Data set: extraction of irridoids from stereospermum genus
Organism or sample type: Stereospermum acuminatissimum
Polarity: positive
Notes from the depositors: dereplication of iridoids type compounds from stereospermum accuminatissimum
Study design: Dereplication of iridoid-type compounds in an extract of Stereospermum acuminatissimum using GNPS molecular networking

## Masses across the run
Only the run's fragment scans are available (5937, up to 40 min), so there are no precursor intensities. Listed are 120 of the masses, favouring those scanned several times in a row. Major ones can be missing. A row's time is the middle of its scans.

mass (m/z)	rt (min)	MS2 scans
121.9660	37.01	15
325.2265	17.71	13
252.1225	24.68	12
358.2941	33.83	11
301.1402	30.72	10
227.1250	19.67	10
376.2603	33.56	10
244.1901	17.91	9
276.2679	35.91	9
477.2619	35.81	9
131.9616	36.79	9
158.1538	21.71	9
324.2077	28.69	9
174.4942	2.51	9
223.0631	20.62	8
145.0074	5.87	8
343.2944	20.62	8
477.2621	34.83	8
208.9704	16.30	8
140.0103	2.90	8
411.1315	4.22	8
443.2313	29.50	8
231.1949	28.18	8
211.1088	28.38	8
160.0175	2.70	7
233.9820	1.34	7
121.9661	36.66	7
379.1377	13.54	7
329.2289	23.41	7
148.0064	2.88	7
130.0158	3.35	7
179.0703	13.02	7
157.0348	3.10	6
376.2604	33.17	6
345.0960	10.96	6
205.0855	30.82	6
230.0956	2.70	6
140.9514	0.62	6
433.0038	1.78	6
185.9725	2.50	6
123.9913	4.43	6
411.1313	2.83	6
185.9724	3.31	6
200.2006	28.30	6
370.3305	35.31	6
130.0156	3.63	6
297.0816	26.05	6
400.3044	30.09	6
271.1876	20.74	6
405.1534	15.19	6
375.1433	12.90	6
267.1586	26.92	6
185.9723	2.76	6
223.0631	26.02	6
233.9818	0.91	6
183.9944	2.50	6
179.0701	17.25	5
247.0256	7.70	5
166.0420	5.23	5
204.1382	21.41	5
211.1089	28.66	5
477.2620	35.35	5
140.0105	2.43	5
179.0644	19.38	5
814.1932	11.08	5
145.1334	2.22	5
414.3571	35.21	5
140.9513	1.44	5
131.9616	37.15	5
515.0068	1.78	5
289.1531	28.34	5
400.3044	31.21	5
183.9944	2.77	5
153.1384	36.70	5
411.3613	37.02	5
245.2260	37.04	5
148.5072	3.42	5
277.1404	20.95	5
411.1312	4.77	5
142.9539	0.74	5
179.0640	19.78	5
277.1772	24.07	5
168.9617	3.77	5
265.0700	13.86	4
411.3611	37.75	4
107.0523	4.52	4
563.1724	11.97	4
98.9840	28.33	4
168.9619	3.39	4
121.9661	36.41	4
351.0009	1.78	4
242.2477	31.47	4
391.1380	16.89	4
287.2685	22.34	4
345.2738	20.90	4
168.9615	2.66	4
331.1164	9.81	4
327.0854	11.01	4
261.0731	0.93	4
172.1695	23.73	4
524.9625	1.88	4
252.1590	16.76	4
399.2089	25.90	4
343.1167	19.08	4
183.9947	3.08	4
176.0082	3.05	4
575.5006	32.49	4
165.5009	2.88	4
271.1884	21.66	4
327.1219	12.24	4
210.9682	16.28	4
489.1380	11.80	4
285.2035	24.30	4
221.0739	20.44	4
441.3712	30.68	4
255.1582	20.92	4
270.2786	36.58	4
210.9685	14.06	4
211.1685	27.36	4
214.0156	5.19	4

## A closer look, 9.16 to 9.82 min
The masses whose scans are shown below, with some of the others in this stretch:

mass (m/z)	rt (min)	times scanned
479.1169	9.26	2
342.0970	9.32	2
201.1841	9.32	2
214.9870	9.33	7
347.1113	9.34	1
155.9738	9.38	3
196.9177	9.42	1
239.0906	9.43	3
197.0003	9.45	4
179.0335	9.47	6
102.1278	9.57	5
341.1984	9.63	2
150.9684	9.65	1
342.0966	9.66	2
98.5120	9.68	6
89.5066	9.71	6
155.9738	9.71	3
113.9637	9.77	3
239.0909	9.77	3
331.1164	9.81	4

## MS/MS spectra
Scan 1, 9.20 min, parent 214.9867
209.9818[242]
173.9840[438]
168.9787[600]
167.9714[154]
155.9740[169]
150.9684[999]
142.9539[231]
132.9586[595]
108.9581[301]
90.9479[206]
Reads as inorganic or metal-containing ion.

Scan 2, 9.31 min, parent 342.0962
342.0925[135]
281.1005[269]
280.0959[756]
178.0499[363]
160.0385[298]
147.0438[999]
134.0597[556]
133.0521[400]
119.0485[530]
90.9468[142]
Composition C18H16NO6+; not identified further.
Peaks: m/z 119.0485 C8H7O+; m/z 133.0521 C8H7NO+•; m/z 134.0597 C8H8NO+; m/z 147.0438 C9H7O2+ (C9H9NO4 lost); m/z 160.0385 C9H6NO2+ (C9H10O4 lost); m/z 178.0499 C9H8NO3+ (C9H8O3 lost); m/z 280.0959 C17H14NO3+ (CH2O3 lost)

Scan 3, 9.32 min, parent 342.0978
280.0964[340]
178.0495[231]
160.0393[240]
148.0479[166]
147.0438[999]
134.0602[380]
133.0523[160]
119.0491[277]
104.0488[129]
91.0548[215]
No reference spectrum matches. Formula: undetermined. Low-mass fragments fit 91.0548 C7H7+. Often a marker: 91.0548 (benzyl or tropylium); isomers are possible.

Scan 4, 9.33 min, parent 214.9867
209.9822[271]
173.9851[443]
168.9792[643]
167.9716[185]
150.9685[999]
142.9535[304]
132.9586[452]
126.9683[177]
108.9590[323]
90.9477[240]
Reads as inorganic or metal-containing ion.

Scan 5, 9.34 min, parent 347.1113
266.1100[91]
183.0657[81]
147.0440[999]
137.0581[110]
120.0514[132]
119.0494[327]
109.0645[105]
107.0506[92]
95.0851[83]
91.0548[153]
Likely formula C18H18O7 ([M+H]+, ion C18H19O7+).
Peaks: m/z 91.0548 C7H7+; m/z 95.0851 C7H11+; m/z 109.0645 C7H9O+; m/z 119.0494 C8H7O+; m/z 147.0440 C9H7O2+; m/z 183.0657 C9H11O4+ (C9H8O3 lost)

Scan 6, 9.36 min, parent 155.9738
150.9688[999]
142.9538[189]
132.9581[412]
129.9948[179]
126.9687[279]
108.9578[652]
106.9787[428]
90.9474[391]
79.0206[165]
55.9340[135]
Reads as inorganic or metal-containing ion.

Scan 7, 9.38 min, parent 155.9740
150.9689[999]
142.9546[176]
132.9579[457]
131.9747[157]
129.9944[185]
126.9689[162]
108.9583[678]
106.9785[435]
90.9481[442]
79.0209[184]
Reads as inorganic or metal-containing ion.

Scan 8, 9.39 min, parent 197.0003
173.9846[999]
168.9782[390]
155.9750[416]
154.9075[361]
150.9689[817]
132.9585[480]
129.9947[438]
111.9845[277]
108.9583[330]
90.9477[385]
Reads as inorganic or metal-containing ion.

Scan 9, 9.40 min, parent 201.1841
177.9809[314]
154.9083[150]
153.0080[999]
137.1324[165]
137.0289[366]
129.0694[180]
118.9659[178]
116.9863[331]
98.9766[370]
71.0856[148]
Best ion formula, uncertain: C12H25O2+. Much of the strong signal is not assigned to this ion.

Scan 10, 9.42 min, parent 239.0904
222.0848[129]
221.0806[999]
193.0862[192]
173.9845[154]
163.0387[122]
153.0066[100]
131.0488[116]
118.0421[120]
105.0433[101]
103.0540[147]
Composition C12H15O5+; not identified further.
Chance of each structure for C12H14O5 [M+H]+: 3,4,5-Trimethoxycinnamic acid, COc1cc(C=CC(=O)O)cc(OC)c1OC 6%; COc1cc2c(c(O)c1OC)C(=O)OC(C)C2 5%; COc1cc2c(c(OC)c1C(=O)O)OC(C)C2 4%; none of these 85%
Peaks: m/z 103.0540 C8H7+ (C4H8O5 lost); m/z 118.0421 C8H6O+•; m/z 131.0488 C9H7O+ (C3H8O4 lost); m/z 163.0387 C9H7O3+ (C3H8O2 lost); m/z 193.0862 C11H13O3+ (CH2O2 lost); m/z 221.0806 C12H13O4+ (H2O lost)

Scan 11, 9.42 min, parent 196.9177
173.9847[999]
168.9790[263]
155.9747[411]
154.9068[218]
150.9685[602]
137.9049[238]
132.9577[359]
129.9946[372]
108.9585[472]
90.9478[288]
Reads as inorganic or metal-containing ion.

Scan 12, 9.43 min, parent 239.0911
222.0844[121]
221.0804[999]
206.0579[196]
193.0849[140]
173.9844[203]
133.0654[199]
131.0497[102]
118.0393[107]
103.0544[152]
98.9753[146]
Likely formula C12H14O5 ([M+H]+, ion C12H15O5+).
Chance of each structure for C12H14O5 [M+H]+: COc1cc2c(c(O)c1OC)C(=O)OC(C)C2 5%; COc1cc2c(c(OC)c1O)C(=O)OC(C)C2 (in silico) 5%; none of these 90%
Peaks: m/z 103.0544 C8H7+ (C4H8O5 lost); m/z 131.0497 C9H7O+ (C3H8O4 lost); m/z 133.0654 C9H9O+ (C3H6O4 lost); m/z 206.0579 C11H10O4+•; m/z 221.0804 C12H13O4+ (H2O lost)

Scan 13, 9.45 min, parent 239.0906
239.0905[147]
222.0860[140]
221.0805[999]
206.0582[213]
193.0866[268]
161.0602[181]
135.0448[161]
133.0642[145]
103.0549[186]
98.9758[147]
Likely formula C12H14O5 ([M+H]+, ion C12H15O5+).
Peaks: m/z 103.0549 C8H7+ (C4H8O5 lost); m/z 133.0642 C9H9O+ (C3H6O4 lost); m/z 135.0448 C8H7O2+ (C4H8O3 lost); m/z 161.0602 C10H9O2+ (C2H6O3 lost); m/z 193.0866 C11H13O3+ (CH2O2 lost); m/z 206.0582 C11H10O4+•; m/z 221.0805 C12H13O4+ (H2O lost); m/z 239.0905 C12H15O5+ (precursor)

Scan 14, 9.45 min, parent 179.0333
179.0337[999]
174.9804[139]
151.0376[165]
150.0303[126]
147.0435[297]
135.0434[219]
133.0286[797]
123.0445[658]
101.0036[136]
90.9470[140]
Composition C9H7O4+; not identified further.
Peaks: m/z 123.0445 C7H7O2+ (C2O2 lost); m/z 133.0286 C8H5O2+ (CH2O2 lost); m/z 135.0434 C8H7O2+ (CO2 lost); m/z 150.0303 C8H6O3+•; m/z 179.0337 C9H7O4+ (precursor)

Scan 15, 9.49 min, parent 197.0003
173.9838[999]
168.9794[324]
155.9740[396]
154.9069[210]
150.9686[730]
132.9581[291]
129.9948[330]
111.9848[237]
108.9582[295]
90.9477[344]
Reads as inorganic or metal-containing ion.

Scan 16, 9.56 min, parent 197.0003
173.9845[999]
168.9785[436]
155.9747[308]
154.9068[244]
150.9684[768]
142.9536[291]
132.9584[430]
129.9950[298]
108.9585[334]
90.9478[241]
Reads as inorganic or metal-containing ion.

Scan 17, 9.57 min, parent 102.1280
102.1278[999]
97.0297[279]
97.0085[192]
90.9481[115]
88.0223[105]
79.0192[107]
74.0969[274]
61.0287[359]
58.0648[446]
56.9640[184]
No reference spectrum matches. Formula: undetermined. Neutral losses: C2H4 to 74.0969. Low-mass fragments fit 74.0969 C4H12N+, 58.0648 C3H8N+.

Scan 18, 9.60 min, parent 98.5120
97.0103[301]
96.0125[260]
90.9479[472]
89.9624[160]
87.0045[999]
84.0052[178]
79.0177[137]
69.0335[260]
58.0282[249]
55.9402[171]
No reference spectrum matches. Formula: undetermined.

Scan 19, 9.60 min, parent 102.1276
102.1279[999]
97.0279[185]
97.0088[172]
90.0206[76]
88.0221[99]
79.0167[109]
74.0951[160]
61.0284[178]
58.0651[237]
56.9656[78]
Best ion formula, uncertain: C6H16N+. The call may need more than this one scan.

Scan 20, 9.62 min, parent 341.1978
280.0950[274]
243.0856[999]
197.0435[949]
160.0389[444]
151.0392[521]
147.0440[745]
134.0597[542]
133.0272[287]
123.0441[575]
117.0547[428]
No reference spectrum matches. Formula: undetermined. Low-mass fragments fit 123.0441 C7H7O2+, 117.0547 C5H9O3+.

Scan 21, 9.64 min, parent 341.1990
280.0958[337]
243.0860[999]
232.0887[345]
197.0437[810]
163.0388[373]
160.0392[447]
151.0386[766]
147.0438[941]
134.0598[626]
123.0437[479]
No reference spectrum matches. Formula: undetermined. Low-mass fragments fit 123.0437 C7H7O2+.

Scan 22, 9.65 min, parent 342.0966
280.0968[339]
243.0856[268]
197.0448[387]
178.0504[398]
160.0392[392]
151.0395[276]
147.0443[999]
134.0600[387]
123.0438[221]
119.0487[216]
Best ion formula, uncertain: C18H16NO6+.
Peaks: m/z 119.0487 C8H7O+; m/z 123.0438 C7H7O2+; m/z 134.0600 C8H8NO+; m/z 147.0443 C9H7O2+ (C9H9NO4 lost); m/z 151.0395 C8H7O3+ (C10H9NO3 lost); m/z 160.0392 C9H6NO2+ (C9H10O4 lost); m/z 178.0504 C9H8NO3+ (C9H8O3 lost); m/z 197.0448 C9H9O5+ (C9H7NO lost); m/z 280.0968 C17H14NO3+ (CH2O3 lost)

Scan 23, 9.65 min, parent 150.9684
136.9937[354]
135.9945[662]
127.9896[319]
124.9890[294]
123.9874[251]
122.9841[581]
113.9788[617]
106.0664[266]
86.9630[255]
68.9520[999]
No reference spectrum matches. Formula: undetermined.

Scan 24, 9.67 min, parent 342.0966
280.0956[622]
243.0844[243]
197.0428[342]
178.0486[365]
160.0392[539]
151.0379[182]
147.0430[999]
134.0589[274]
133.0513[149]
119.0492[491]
Best ion formula, uncertain: C18H16NO6+.

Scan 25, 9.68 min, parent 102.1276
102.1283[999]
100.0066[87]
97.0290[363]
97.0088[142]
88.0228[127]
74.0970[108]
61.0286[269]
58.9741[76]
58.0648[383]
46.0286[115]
Best ion formula, uncertain: C6H16N+.

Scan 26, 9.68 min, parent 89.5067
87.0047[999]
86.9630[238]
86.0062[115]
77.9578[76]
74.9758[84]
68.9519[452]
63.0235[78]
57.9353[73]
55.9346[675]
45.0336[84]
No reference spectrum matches. Formula: undetermined.

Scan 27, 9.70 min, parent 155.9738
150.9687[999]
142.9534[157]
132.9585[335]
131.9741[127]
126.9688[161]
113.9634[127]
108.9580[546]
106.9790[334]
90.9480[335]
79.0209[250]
Reads as inorganic or metal-containing ion.

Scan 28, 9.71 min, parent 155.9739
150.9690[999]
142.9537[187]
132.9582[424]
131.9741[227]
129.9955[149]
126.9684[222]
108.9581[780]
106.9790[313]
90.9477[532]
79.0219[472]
Reads as inorganic or metal-containing ion.

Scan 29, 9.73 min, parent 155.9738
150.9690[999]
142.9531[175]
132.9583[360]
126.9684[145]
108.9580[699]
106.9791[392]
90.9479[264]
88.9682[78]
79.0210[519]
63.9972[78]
Reads as inorganic or metal-containing ion.

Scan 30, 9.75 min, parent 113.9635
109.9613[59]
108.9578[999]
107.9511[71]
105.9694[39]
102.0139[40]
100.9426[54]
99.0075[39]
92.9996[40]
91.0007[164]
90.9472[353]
Reads as inorganic or metal-containing ion.

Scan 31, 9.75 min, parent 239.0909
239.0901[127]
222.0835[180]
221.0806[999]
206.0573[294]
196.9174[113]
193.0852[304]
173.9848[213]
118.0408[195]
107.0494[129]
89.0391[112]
Likely formula C12H14O5 ([M+H]+, ion C12H15O5+).
Chance of each structure for C12H14O5 [M+H]+: COc1cc2c(c(O)c1OC)C(=O)OC(C)C2 5%; COc1cc2c(c(OC)c1O)C(=O)OC(C)C2 (in silico) 5%; none of these 90%
Peaks: m/z 89.0391 C7H5+ (C5H10O5 lost); m/z 107.0494 C7H7O+ (C5H8O4 lost); m/z 118.0408 C8H6O+•; m/z 193.0852 C11H13O3+ (CH2O2 lost); m/z 206.0573 C11H10O4+•; m/z 221.0806 C12H13O4+ (H2O lost); m/z 239.0901 C12H15O5+ (precursor)

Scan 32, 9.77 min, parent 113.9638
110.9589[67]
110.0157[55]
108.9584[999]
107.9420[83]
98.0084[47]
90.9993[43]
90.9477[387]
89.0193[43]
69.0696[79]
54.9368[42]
Reads as inorganic or metal-containing ion.

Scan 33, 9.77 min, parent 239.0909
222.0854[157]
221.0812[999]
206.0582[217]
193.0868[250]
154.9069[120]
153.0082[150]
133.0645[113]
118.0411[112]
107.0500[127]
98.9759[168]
Composition C12H15O5+; not identified further.
Peaks: m/z 107.0500 C7H7O+ (C5H8O4 lost); m/z 118.0411 C8H6O+•; m/z 133.0645 C9H9O+ (C3H6O4 lost); m/z 193.0868 C11H13O3+ (CH2O2 lost); m/z 206.0582 C11H10O4+•; m/z 221.0812 C12H13O4+ (H2O lost)

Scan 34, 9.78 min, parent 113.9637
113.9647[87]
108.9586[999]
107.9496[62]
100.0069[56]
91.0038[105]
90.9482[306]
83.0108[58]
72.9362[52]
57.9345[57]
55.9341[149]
Reads as inorganic or metal-containing ion.

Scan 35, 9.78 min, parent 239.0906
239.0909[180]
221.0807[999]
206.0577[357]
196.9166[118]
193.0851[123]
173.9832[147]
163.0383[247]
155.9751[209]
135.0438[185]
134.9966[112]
Likely formula C12H14O5 ([M+H]+, ion C12H15O5+).
Chance of each structure for C12H14O5 [M+H]+: COc1cc2c(c(O)c1OC)C(=O)OC(C)C2 5%; COc1cc2c(c(OC)c1O)C(=O)OC(C)C2 (in silico) 5%; none of these 90%
Peaks: m/z 135.0438 C8H7O2+ (C4H8O3 lost); m/z 163.0383 C9H7O3+ (C3H8O2 lost); m/z 193.0851 C11H13O3+ (CH2O2 lost); m/z 206.0577 C11H10O4+•; m/z 221.0807 C12H13O4+ (H2O lost); m/z 239.0909 C12H15O5+ (precursor)

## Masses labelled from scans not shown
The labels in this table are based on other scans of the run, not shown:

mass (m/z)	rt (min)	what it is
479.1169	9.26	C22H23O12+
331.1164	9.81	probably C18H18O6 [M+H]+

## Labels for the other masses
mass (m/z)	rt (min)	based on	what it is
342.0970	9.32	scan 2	C18H16NO6+
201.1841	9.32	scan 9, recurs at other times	tentatively C12H25O2+ (the spectrum may be mixed) (perhaps background, or a peak's tail)
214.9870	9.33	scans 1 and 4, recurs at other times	probably an inorganic or metal-containing ion (perhaps background, or a peak's tail)
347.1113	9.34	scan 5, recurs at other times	probably C18H18O7 [M+H]+ (perhaps background, or a peak's tail)
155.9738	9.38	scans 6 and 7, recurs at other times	probably an inorganic or metal-containing ion (perhaps background, or a peak's tail)
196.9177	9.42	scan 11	probably an inorganic or metal-containing ion
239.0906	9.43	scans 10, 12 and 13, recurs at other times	probably C12H14O5 [M+H]+ (perhaps background, or a peak's tail)
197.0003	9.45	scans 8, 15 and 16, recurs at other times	probably an inorganic or metal-containing ion (perhaps background, or a peak's tail)
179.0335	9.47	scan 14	C9H7O4+
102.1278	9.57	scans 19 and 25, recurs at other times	tentatively C6H16N+ (perhaps background, or a peak's tail)
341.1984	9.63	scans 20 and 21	no label
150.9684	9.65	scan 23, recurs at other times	no label (perhaps background, or a peak's tail)
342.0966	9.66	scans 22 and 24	tentatively C18H16NO6+
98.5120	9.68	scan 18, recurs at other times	no label (perhaps background, or a peak's tail)
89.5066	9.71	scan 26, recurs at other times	no label (perhaps background, or a peak's tail)
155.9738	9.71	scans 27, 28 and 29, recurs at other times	probably an inorganic or metal-containing ion (perhaps background, or a peak's tail)
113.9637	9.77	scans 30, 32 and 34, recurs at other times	probably an inorganic or metal-containing ion (perhaps background, or a peak's tail)
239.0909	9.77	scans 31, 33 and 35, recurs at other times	probably C12H14O5 [M+H]+ (perhaps background, or a peak's tail)